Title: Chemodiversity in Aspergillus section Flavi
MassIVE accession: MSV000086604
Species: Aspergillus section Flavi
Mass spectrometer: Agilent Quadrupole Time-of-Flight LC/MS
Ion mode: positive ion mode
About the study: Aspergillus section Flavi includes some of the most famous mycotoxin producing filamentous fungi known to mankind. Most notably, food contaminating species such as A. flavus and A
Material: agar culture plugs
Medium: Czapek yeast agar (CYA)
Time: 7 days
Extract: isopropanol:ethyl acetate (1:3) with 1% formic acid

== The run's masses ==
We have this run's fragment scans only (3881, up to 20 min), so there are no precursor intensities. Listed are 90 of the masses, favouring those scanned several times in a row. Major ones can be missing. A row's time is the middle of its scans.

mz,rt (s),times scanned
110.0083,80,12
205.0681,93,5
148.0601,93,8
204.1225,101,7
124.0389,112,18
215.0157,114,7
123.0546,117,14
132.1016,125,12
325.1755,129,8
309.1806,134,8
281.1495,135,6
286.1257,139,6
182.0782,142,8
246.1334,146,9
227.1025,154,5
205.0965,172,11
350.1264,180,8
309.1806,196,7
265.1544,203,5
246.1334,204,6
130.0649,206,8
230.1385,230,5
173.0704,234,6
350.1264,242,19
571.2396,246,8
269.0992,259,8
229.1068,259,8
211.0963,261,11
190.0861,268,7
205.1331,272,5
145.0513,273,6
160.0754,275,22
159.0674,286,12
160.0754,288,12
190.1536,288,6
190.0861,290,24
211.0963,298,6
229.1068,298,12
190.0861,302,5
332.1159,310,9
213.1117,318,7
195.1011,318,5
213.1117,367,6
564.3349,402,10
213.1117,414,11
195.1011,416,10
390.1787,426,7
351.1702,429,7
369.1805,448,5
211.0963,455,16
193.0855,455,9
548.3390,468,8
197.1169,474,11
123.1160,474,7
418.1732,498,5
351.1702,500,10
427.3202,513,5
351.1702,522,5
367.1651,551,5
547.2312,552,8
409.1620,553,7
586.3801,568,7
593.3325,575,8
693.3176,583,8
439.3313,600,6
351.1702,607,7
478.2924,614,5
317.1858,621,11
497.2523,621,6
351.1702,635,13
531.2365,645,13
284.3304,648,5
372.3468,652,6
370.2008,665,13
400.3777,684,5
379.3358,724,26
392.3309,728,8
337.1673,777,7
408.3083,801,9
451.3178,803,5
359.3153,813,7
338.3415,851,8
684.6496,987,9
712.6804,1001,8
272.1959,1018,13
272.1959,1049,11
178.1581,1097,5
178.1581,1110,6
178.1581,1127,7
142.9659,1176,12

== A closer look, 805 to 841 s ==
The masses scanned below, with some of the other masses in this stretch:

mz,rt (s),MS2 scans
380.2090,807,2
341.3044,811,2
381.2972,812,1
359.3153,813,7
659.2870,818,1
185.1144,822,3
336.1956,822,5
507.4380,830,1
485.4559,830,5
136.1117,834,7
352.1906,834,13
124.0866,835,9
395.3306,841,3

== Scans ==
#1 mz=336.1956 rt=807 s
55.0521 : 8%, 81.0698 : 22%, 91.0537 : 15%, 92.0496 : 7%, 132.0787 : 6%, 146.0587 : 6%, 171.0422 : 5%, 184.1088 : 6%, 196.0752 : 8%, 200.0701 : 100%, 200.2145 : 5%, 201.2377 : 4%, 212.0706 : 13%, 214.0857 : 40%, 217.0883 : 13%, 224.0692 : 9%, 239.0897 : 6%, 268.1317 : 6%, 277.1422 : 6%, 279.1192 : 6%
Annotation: C22H26NO2+; most likely C22H25NO2 as [M+H]+. No structure assigned. Estimated probability 0.89.
Ranked candidates for C22H25NO2 [M+H]+: 33% CC=CC1Oc2c(-c3ccccc3)c[nH]c(=O)c2C2C(C)CCCC12; 13% CC1CCCC2C=CC(C)C3(C(=O)NC=C(c4ccccc4)C3=O)C12; 3% CC=CC1Oc2c(-c3ccccc3)c[nH]c(=O)c2C2CC(C)CCC12; 3% C=C1CC(C)CC2(C)C(C)Oc3c(-c4ccccc4)c[nH]c(=O)c3C12 (in silico); 48% other
Fragment ions: 268.1317: C17H18NO2+ (loss of C5H8); 224.0692: C14H10NO2+; 217.0883: C16H11N+•; 214.0857: C13H12NO2+; 212.0706: C13H10NO2+; 200.0701: C12H10NO2+; 196.0752: C13H10NO+; 146.0587: C9H8NO+; 92.0496: C6H6N+; 91.0537: C7H7+; 81.0698: C6H9+

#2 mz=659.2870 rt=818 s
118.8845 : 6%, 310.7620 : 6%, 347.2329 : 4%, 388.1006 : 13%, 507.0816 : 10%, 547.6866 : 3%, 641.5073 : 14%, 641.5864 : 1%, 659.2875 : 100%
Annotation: Best ion formula, uncertain: C33H50NaO8P2+. Another ion of the same compound would help confirm this.

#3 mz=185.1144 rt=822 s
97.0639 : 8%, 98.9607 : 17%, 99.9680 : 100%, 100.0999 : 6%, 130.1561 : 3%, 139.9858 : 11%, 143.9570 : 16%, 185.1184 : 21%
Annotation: Reads as inorganic or metal-containing ion. Estimated probability 0.80.

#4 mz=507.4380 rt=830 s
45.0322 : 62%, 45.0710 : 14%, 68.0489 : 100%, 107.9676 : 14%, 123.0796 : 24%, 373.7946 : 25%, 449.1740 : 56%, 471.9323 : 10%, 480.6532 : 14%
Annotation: Best ion formula, uncertain: C30H60NaO4+. Another ion of the same compound would help confirm this. Some main peaks are unassigned, so the spectrum may be mixed.

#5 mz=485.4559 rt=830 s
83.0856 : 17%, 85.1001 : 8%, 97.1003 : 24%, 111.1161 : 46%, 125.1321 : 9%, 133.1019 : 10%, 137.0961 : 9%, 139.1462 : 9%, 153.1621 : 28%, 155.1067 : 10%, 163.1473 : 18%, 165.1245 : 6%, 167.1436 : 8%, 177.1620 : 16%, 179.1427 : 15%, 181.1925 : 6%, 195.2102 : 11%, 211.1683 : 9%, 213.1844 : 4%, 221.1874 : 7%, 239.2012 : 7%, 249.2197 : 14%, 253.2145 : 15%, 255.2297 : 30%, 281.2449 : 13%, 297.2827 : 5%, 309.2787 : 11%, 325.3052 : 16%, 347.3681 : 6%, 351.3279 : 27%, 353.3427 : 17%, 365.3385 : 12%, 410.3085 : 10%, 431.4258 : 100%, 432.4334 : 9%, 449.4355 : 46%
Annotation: Best ion formula, uncertain: C30H61O4+. Estimated probability 0.87. Likely class: Fatty Acyls.
Ranked candidates for C30H60O4 [M+H]+: 4% 2,30-dihydroxytriacontanoic acid, O=C(O)C(O)CCCCCCCCCCCCCCCCCCCCCCCCCCCCO; 3% 10,13-dihydroxytriacontanoic acid, CCCCCCCCCCCCCCCCCC(O)CCC(O)CCCCCCCCC(=O)O; 3% 15,18-dihydroxytriacontanoic acid, CCCCCCCCCCCCC(O)CCC(O)CCCCCCCCCCCCCC(=O)O; 90% other
Fragment ions: 449.4355: C30H57O2+ (loss of 2 H2O); 431.4258: C30H55O+ (loss of 3 H2O); 353.3427: C23H45O2+; 255.2297: C16H31O2+; 253.2145: C16H29O2+; 249.2197: C17H29O+; 239.2012: C15H27O2+; 213.1844: C13H25O2+; 211.1683: C13H23O2+; 195.2102: C14H27+; 179.1427: C12H19O+; 167.1436: C11H19O+; 163.1473: C12H19+; 155.1067: C9H15O2+; 137.0961: C9H13O+; 133.1019: C10H13+; 125.1321: C9H17+; 111.1161: C8H15+; 97.1003: C7H13+; 85.1001: C6H13+; 83.0856: C6H11+

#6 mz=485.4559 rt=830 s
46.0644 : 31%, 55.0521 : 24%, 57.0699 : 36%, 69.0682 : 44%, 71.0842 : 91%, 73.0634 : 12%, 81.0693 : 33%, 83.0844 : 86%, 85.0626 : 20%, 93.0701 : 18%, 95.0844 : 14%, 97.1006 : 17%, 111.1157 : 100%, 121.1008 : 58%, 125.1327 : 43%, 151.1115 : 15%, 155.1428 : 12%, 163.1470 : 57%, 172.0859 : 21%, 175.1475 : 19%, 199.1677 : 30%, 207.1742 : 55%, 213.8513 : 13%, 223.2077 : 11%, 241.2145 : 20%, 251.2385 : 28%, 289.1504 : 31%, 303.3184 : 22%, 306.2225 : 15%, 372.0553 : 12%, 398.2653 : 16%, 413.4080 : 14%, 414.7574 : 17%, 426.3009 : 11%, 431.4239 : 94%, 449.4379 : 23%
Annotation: Best ion formula, uncertain: C30H61O4+. Estimated probability 0.80.
Fragment ions: 431.4239: C30H55O+ (loss of 3 H2O); 241.2145: C15H29O2+; 207.1742: C14H23O+; 199.1677: C12H23O2+; 175.1475: C13H19+; 163.1470: C12H19+; 155.1428: C10H19O+; 151.1115: C10H15O+; 125.1327: C9H17+; 121.1008: C9H13+; 111.1157: C8H15+; 97.1006: C7H13+; 95.0844: C7H11+; 93.0701: C7H9+; 83.0844: C6H11+; 81.0693: C6H9+; 57.0699: C4H9+

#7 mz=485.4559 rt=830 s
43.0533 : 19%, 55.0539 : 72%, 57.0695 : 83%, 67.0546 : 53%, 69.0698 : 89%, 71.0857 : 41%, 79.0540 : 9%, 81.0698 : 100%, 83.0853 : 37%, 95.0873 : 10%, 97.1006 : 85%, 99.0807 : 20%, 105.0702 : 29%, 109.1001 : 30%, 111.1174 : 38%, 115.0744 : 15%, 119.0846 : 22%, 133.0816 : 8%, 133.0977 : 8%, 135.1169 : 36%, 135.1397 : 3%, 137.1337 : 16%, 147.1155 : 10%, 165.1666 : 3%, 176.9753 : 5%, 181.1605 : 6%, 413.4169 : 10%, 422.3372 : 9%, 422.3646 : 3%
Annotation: [M+H]+ of C30H60O4; a weak lead is 17,20-dihydroxytriacontanoic acid, CCCCCCCCCCC(O)CCC(O)CCCCCCCCCCCCCCCC(=O)O or something close to it. Estimated probability 0.52. Likely class: Fatty Acyls.
Fragment ions: 147.1155: C11H15+; 135.1169: C10H15+; 119.0846: C9H11+; 115.0744: C6H11O2+; 111.1174: C8H15+; 109.1001: C8H13+; 105.0702: C8H9+; 99.0807: C6H11O+; 97.1006: C7H13+; 83.0853: C6H11+; 81.0698: C6H9+; 79.0540: C6H7+; 71.0857: C5H11+; 69.0698: C5H9+; 67.0546: C5H7+; 57.0695: C4H9+; 55.0539: C4H7+; 43.0533: C3H7+

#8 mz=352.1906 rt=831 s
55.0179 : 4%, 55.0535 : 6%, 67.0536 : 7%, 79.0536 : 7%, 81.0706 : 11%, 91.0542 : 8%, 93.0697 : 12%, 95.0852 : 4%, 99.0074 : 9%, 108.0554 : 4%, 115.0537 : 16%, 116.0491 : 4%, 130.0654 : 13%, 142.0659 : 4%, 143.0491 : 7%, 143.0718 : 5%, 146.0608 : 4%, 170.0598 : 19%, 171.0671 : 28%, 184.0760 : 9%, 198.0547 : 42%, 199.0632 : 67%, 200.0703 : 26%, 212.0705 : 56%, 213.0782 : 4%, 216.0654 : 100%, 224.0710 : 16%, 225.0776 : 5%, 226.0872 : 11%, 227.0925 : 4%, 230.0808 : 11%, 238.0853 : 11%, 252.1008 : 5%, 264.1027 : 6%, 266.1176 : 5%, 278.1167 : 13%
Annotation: Best ion formula, uncertain: C22H26NO3+. Estimated probability 0.81.
Fragment ions: 278.1167: C18H16NO2+ (loss of C4H10O); 266.1176: C17H16NO2+ (loss of C5H10O); 264.1027: C17H14NO2+ (loss of C5H12O); 252.1008: C16H14NO2+; 238.0853: C15H12NO2+; 230.0808: C13H12NO3+; 226.0872: C14H12NO2+; 224.0710: C14H10NO2+; 216.0654: C12H10NO3+; 212.0705: C13H10NO2+; 200.0703: C12H10NO2+; 199.0632: C12H9NO2+•; 198.0547: C12H8NO2+; 184.0760: C12H10NO+; 171.0671: C11H9NO+•; 170.0598: C11H8NO+; 146.0608: C9H8NO+; 143.0491: C10H7O+; 142.0659: C10H8N+; 130.0654: C9H8N+; 116.0491: C8H6N+; 115.0537: C9H7+; 99.0074: C4H3O3+; 93.0697: C7H9+; 91.0542: C7H7+; 81.0706: C6H9+; 79.0536: C6H7+; 67.0536: C5H7+; 55.0535: C4H7+; 55.0179: C3H3O+

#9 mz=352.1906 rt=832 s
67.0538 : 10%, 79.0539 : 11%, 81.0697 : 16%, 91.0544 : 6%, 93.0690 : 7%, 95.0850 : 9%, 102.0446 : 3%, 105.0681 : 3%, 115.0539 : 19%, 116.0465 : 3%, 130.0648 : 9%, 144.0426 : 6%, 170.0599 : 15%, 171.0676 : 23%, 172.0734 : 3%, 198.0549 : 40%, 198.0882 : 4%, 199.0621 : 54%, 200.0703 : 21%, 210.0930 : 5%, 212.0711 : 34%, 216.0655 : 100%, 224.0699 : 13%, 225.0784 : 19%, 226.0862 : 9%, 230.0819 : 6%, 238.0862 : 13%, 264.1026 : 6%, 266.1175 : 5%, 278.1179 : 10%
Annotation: Best ion formula, uncertain: C22H26NO3+. Estimated probability 0.81.
Fragment ions: 278.1179: C18H16NO2+ (loss of C4H10O); 266.1175: C17H16NO2+ (loss of C5H10O); 264.1026: C17H14NO2+ (loss of C5H12O); 238.0862: C15H12NO2+; 230.0819: C13H12NO3+; 226.0862: C14H12NO2+; 225.0784: C14H11NO2+•; 224.0699: C14H10NO2+; 216.0655: C12H10NO3+; 212.0711: C13H10NO2+; 200.0703: C12H10NO2+; 199.0621: C12H9NO2+•; 198.0549: C12H8NO2+; 171.0676: C11H9NO+•; 170.0599: C11H8NO+; 130.0648: C9H8N+; 115.0539: C9H7+; 95.0850: C7H11+; 93.0690: C7H9+; 91.0544: C7H7+; 81.0697: C6H9+; 79.0539: C6H7+; 67.0538: C5H7+

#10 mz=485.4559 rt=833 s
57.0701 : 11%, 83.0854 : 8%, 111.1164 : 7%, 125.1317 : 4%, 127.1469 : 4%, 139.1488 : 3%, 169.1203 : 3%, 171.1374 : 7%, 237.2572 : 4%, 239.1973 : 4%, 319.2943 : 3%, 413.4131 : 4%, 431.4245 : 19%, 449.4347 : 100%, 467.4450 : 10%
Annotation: [M+H]+ of C30H60O4; a weak lead is 8,23-dihydroxytriacontanoic acid, CCCCCCCC(O)CCCCCCCCCCCCCCC(O)CCCCCCC(=O)O or something close to it. Estimated probability 0.51. Likely class: Fatty Acyls.
Fragment ions: 467.4450: C30H59O3+ (loss of H2O); 449.4347: C30H57O2+ (loss of 2 H2O); 431.4245: C30H55O+ (loss of 3 H2O); 171.1374: C10H19O2+; 111.1164: C8H15+; 83.0854: C6H11+; 57.0701: C4H9+

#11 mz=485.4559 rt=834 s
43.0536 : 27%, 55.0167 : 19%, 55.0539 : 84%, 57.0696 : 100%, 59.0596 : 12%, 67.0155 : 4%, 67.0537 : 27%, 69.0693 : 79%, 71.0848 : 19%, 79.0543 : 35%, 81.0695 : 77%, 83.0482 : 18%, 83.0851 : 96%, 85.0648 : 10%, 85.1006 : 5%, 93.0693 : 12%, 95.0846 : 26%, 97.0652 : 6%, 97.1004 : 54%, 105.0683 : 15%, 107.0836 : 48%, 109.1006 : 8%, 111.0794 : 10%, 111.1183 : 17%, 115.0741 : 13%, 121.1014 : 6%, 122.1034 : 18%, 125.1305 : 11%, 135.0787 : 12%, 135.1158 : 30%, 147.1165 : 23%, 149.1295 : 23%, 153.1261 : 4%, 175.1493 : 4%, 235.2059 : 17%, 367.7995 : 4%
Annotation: [M+H]+ of C30H60O4; a weak lead is 17,20-dihydroxytriacontanoic acid, CCCCCCCCCCC(O)CCC(O)CCCCCCCCCCCCCCCC(=O)O or something close to it. Estimated probability 0.52. Likely class: Fatty Acyls.
Fragment ions: 235.2059: C16H27O+; 153.1261: C10H17O+; 147.1165: C11H15+; 135.1158: C10H15+; 121.1014: C9H13+; 115.0741: C6H11O2+; 111.0794: C7H11O+; 109.1006: C8H13+; 97.1004: C7H13+; 97.0652: C6H9O+; 95.0846: C7H11+; 93.0693: C7H9+; 85.1006: C6H13+; 85.0648: C5H9O+; 83.0851: C6H11+; 83.0482: C5H7O+; 81.0695: C6H9+; 79.0543: C6H7+; 71.0848: C5H11+; 69.0693: C5H9+; 67.0537: C5H7+; 57.0696: C4H9+; 55.0539: C4H7+; 55.0167: C3H3O+; 43.0536: C3H7+

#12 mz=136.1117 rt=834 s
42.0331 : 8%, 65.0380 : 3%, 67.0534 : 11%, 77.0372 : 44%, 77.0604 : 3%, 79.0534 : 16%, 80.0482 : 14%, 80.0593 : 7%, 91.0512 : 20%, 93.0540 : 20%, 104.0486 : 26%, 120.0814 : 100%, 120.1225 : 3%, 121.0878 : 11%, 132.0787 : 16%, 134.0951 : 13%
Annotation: The ion is C9H14N+. A better scan would help confirm this.

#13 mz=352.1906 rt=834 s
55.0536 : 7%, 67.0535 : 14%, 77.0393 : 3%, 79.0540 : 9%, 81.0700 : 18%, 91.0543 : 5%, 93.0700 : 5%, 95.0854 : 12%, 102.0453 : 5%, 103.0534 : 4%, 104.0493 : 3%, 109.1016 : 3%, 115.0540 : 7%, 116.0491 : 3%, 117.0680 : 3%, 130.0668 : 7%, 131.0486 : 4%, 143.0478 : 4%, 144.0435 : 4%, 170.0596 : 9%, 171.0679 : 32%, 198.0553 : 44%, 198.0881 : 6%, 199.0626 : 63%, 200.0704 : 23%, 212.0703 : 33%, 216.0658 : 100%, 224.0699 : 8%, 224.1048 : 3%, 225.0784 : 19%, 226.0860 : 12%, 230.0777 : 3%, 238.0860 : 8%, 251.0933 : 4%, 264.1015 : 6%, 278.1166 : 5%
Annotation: Best ion formula, uncertain: C22H26NO3+. Estimated probability 0.81.
Fragment ions: 278.1166: C18H16NO2+ (loss of C4H10O); 264.1015: C17H14NO2+ (loss of C5H12O); 238.0860: C15H12NO2+; 226.0860: C14H12NO2+; 225.0784: C14H11NO2+•; 224.0699: C14H10NO2+; 216.0658: C12H10NO3+; 212.0703: C13H10NO2+; 200.0704: C12H10NO2+; 199.0626: C12H9NO2+•; 198.0553: C12H8NO2+; 171.0679: C11H9NO+•; 170.0596: C11H8NO+; 131.0486: C9H7O+; 115.0540: C9H7+; 95.0854: C7H11+; 93.0700: C7H9+; 91.0543: C7H7+; 81.0700: C6H9+; 79.0540: C6H7+; 67.0535: C5H7+; 55.0536: C4H7+

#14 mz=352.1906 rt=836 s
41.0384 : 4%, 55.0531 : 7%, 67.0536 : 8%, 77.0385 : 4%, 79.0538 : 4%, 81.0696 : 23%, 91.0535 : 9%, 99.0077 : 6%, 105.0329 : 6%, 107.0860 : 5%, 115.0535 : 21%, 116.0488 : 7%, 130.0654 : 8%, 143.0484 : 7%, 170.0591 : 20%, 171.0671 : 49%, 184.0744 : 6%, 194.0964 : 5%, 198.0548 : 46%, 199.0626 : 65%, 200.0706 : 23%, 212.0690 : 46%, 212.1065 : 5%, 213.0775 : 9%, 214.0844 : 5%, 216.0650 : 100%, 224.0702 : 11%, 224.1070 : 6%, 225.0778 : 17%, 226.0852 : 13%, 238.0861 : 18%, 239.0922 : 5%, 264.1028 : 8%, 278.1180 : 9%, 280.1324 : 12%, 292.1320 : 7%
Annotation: Best ion formula, uncertain: C22H26NO3+. Estimated probability 0.81.
Fragment ions: 292.1320: C19H18NO2+ (loss of C3H8O); 280.1324: C18H18NO2+ (loss of C4H8O); 278.1180: C18H16NO2+ (loss of C4H10O); 264.1028: C17H14NO2+ (loss of C5H12O); 238.0861: C15H12NO2+; 226.0852: C14H12NO2+; 225.0778: C14H11NO2+•; 224.1070: C15H14NO+; 224.0702: C14H10NO2+; 216.0650: C12H10NO3+; 214.0844: C13H12NO2+; 212.1065: C14H14NO+; 212.0690: C13H10NO2+; 200.0706: C12H10NO2+; 199.0626: C12H9NO2+•; 198.0548: C12H8NO2+; 194.0964: C14H12N+; 171.0671: C11H9NO+•; 170.0591: C11H8NO+; 143.0484: C10H7O+; 130.0654: C9H8N+; 116.0488: C8H6N+; 115.0535: C9H7+; 107.0860: C8H11+; 105.0329: C7H5O+; 99.0077: C4H3O3+; 91.0535: C7H7+; 81.0696: C6H9+; 79.0538: C6H7+; 77.0385: C6H5+; 67.0536: C5H7+; 55.0531: C4H7+; 41.0384: C3H5+

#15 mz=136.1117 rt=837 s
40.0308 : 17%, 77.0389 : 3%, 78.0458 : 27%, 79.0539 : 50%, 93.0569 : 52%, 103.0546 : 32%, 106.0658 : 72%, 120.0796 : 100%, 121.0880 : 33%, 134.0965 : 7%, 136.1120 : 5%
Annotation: The ion is C9H14N+. Estimated probability 1.00.
Fragment ions: 136.1120: C9H14N+ precursor; 121.0880: C8H11N+•; 120.0796: C8H10N+ (loss of CH4); 106.0658: C7H8N+ (loss of C2H6); 93.0569: C6H7N+•; 79.0539: C6H7+ (loss of C3H7N); 78.0458: C6H6+•

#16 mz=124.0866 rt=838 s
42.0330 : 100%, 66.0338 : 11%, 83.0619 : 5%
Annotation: Likely 3,3'-Iminobispropanenitrile, N#CCCNCCC#N (C6H9N3, [M+H]+). Estimated probability 0.71. Likely class: Organonitrogen compounds.
Ranked candidates for C6H9N3 [M+H]+: 71% 3,3'-Iminobispropanenitrile, N#CCCNCCC#N; 6% 2,5-dimethylpyrimidin-4-amine, Cc1ncc(C)c(N)n1; 4% 2-amino-4,6-dimethylpyrimidine, Cc1cc(C)nc(N)n1; 19% other
Fragment ions: 66.0338: C4H4N+ (loss of C2H6N2); 42.0330: C2H4N+ (loss of C4H6N2)

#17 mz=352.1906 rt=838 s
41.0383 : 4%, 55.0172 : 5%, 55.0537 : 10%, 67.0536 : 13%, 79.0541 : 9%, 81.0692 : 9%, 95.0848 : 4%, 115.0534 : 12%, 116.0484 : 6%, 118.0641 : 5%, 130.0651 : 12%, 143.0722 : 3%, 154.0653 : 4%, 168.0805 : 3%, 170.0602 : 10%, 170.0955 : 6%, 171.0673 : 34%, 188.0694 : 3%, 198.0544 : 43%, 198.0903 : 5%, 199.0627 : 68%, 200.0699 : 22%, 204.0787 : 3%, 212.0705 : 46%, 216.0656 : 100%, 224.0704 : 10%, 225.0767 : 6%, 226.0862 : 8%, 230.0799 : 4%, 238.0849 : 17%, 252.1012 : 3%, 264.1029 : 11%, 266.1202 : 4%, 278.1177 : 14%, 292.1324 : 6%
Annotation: Best ion formula, uncertain: C22H26NO3+. Estimated probability 0.81.
Fragment ions: 292.1324: C19H18NO2+ (loss of C3H8O); 278.1177: C18H16NO2+ (loss of C4H10O); 264.1029: C17H14NO2+ (loss of C5H12O); 238.0849: C15H12NO2+; 230.0799: C13H12NO3+; 226.0862: C14H12NO2+; 224.0704: C14H10NO2+; 216.0656: C12H10NO3+; 212.0705: C13H10NO2+; 200.0699: C12H10NO2+; 199.0627: C12H9NO2+•; 198.0903: C13H12NO+; 198.0544: C12H8NO2+; 171.0673: C11H9NO+•; 170.0955: C12H12N+; 170.0602: C11H8NO+; 130.0651: C9H8N+; 118.0641: C8H8N+; 116.0484: C8H6N+; 115.0534: C9H7+; 95.0848: C7H11+; 81.0692: C6H9+; 79.0541: C6H7+; 67.0536: C5H7+; 55.0537: C4H7+; 55.0172: C3H3O+

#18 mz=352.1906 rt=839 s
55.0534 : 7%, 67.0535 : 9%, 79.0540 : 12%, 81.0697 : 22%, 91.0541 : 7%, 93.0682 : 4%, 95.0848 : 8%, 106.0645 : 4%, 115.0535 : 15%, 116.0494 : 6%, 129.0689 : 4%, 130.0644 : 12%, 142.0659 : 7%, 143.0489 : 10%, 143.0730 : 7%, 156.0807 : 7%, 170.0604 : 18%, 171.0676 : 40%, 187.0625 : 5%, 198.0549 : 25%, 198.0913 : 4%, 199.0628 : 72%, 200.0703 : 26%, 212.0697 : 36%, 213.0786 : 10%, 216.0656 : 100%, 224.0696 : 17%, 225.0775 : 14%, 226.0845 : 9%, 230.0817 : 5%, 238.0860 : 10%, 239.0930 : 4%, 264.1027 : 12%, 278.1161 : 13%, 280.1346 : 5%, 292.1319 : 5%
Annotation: Best ion formula, uncertain: C22H26NO3+. Estimated probability 0.81.
Fragment ions: 292.1319: C19H18NO2+ (loss of C3H8O); 280.1346: C18H18NO2+ (loss of C4H8O); 278.1161: C18H16NO2+ (loss of C4H10O); 264.1027: C17H14NO2+ (loss of C5H12O); 238.0860: C15H12NO2+; 230.0817: C13H12NO3+; 226.0845: C14H12NO2+; 225.0775: C14H11NO2+•; 224.0696: C14H10NO2+; 216.0656: C12H10NO3+; 213.0786: C13H11NO2+•; 212.0697: C13H10NO2+; 200.0703: C12H10NO2+; 199.0628: C12H9NO2+•; 198.0549: C12H8NO2+; 171.0676: C11H9NO+•; 170.0604: C11H8NO+; 156.0807: C11H10N+; 143.0489: C10H7O+; 142.0659: C10H8N+; 130.0644: C9H8N+; 129.0689: C10H9+; 116.0494: C8H6N+; 115.0535: C9H7+; 106.0645: C7H8N+; 95.0848: C7H11+; 91.0541: C7H7+; 81.0697: C6H9+; 79.0540: C6H7+; 67.0535: C5H7+; 55.0534: C4H7+

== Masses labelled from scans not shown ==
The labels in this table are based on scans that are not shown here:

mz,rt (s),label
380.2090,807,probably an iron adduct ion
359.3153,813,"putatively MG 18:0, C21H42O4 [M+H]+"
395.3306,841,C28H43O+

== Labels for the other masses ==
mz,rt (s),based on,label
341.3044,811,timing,probably [M+H-H2O]+ of the molecule that gives 359.3153 (putatively MG 18:0)
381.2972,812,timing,probably [M+Na]+ of the molecule that gives 359.3153 (putatively MG 18:0)
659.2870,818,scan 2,tentatively C33H50NaO8P2+
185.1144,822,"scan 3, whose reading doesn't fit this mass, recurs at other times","not assigned (perhaps background, or a peak's tail)"
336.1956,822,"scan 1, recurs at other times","probably C22H25NO2 [M+H]+ (perhaps background, or a peak's tail)"
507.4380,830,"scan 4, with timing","probably [M+Na]+ of the molecule that gives 485.4559 (tentatively 17,20-dihydroxytriacontanoic acid or an isomer)"
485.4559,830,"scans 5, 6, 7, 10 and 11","tentatively 17,20-dihydroxytriacontanoic acid or an isomer, C30H60O4 [M+H]+"
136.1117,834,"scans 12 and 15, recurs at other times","probably C9H14N+ (perhaps background, or a peak's tail)"
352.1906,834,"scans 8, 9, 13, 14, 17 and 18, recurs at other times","tentatively C22H26NO3+ (perhaps background, or a peak's tail)"
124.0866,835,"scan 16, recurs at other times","likely 3,3'-Iminobispropanenitrile, C6H9N3 [M+H]+ (perhaps background, or a peak's tail)"

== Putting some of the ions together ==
- At 813 s, 3 masses probably come from one molecule, putatively MG 18:0 (C21H42O4): 359.3153 [M+H]+, 381.2972 [M+Na]+ and 341.3044 [M+H-H2O]+.
- At 830 s, 2 masses probably come from one molecule, tentatively 17,20-dihydroxytriacontanoic acid or an isomer (C30H60O4): 485.4559 [M+H]+ and 507.4380 [M+Na]+.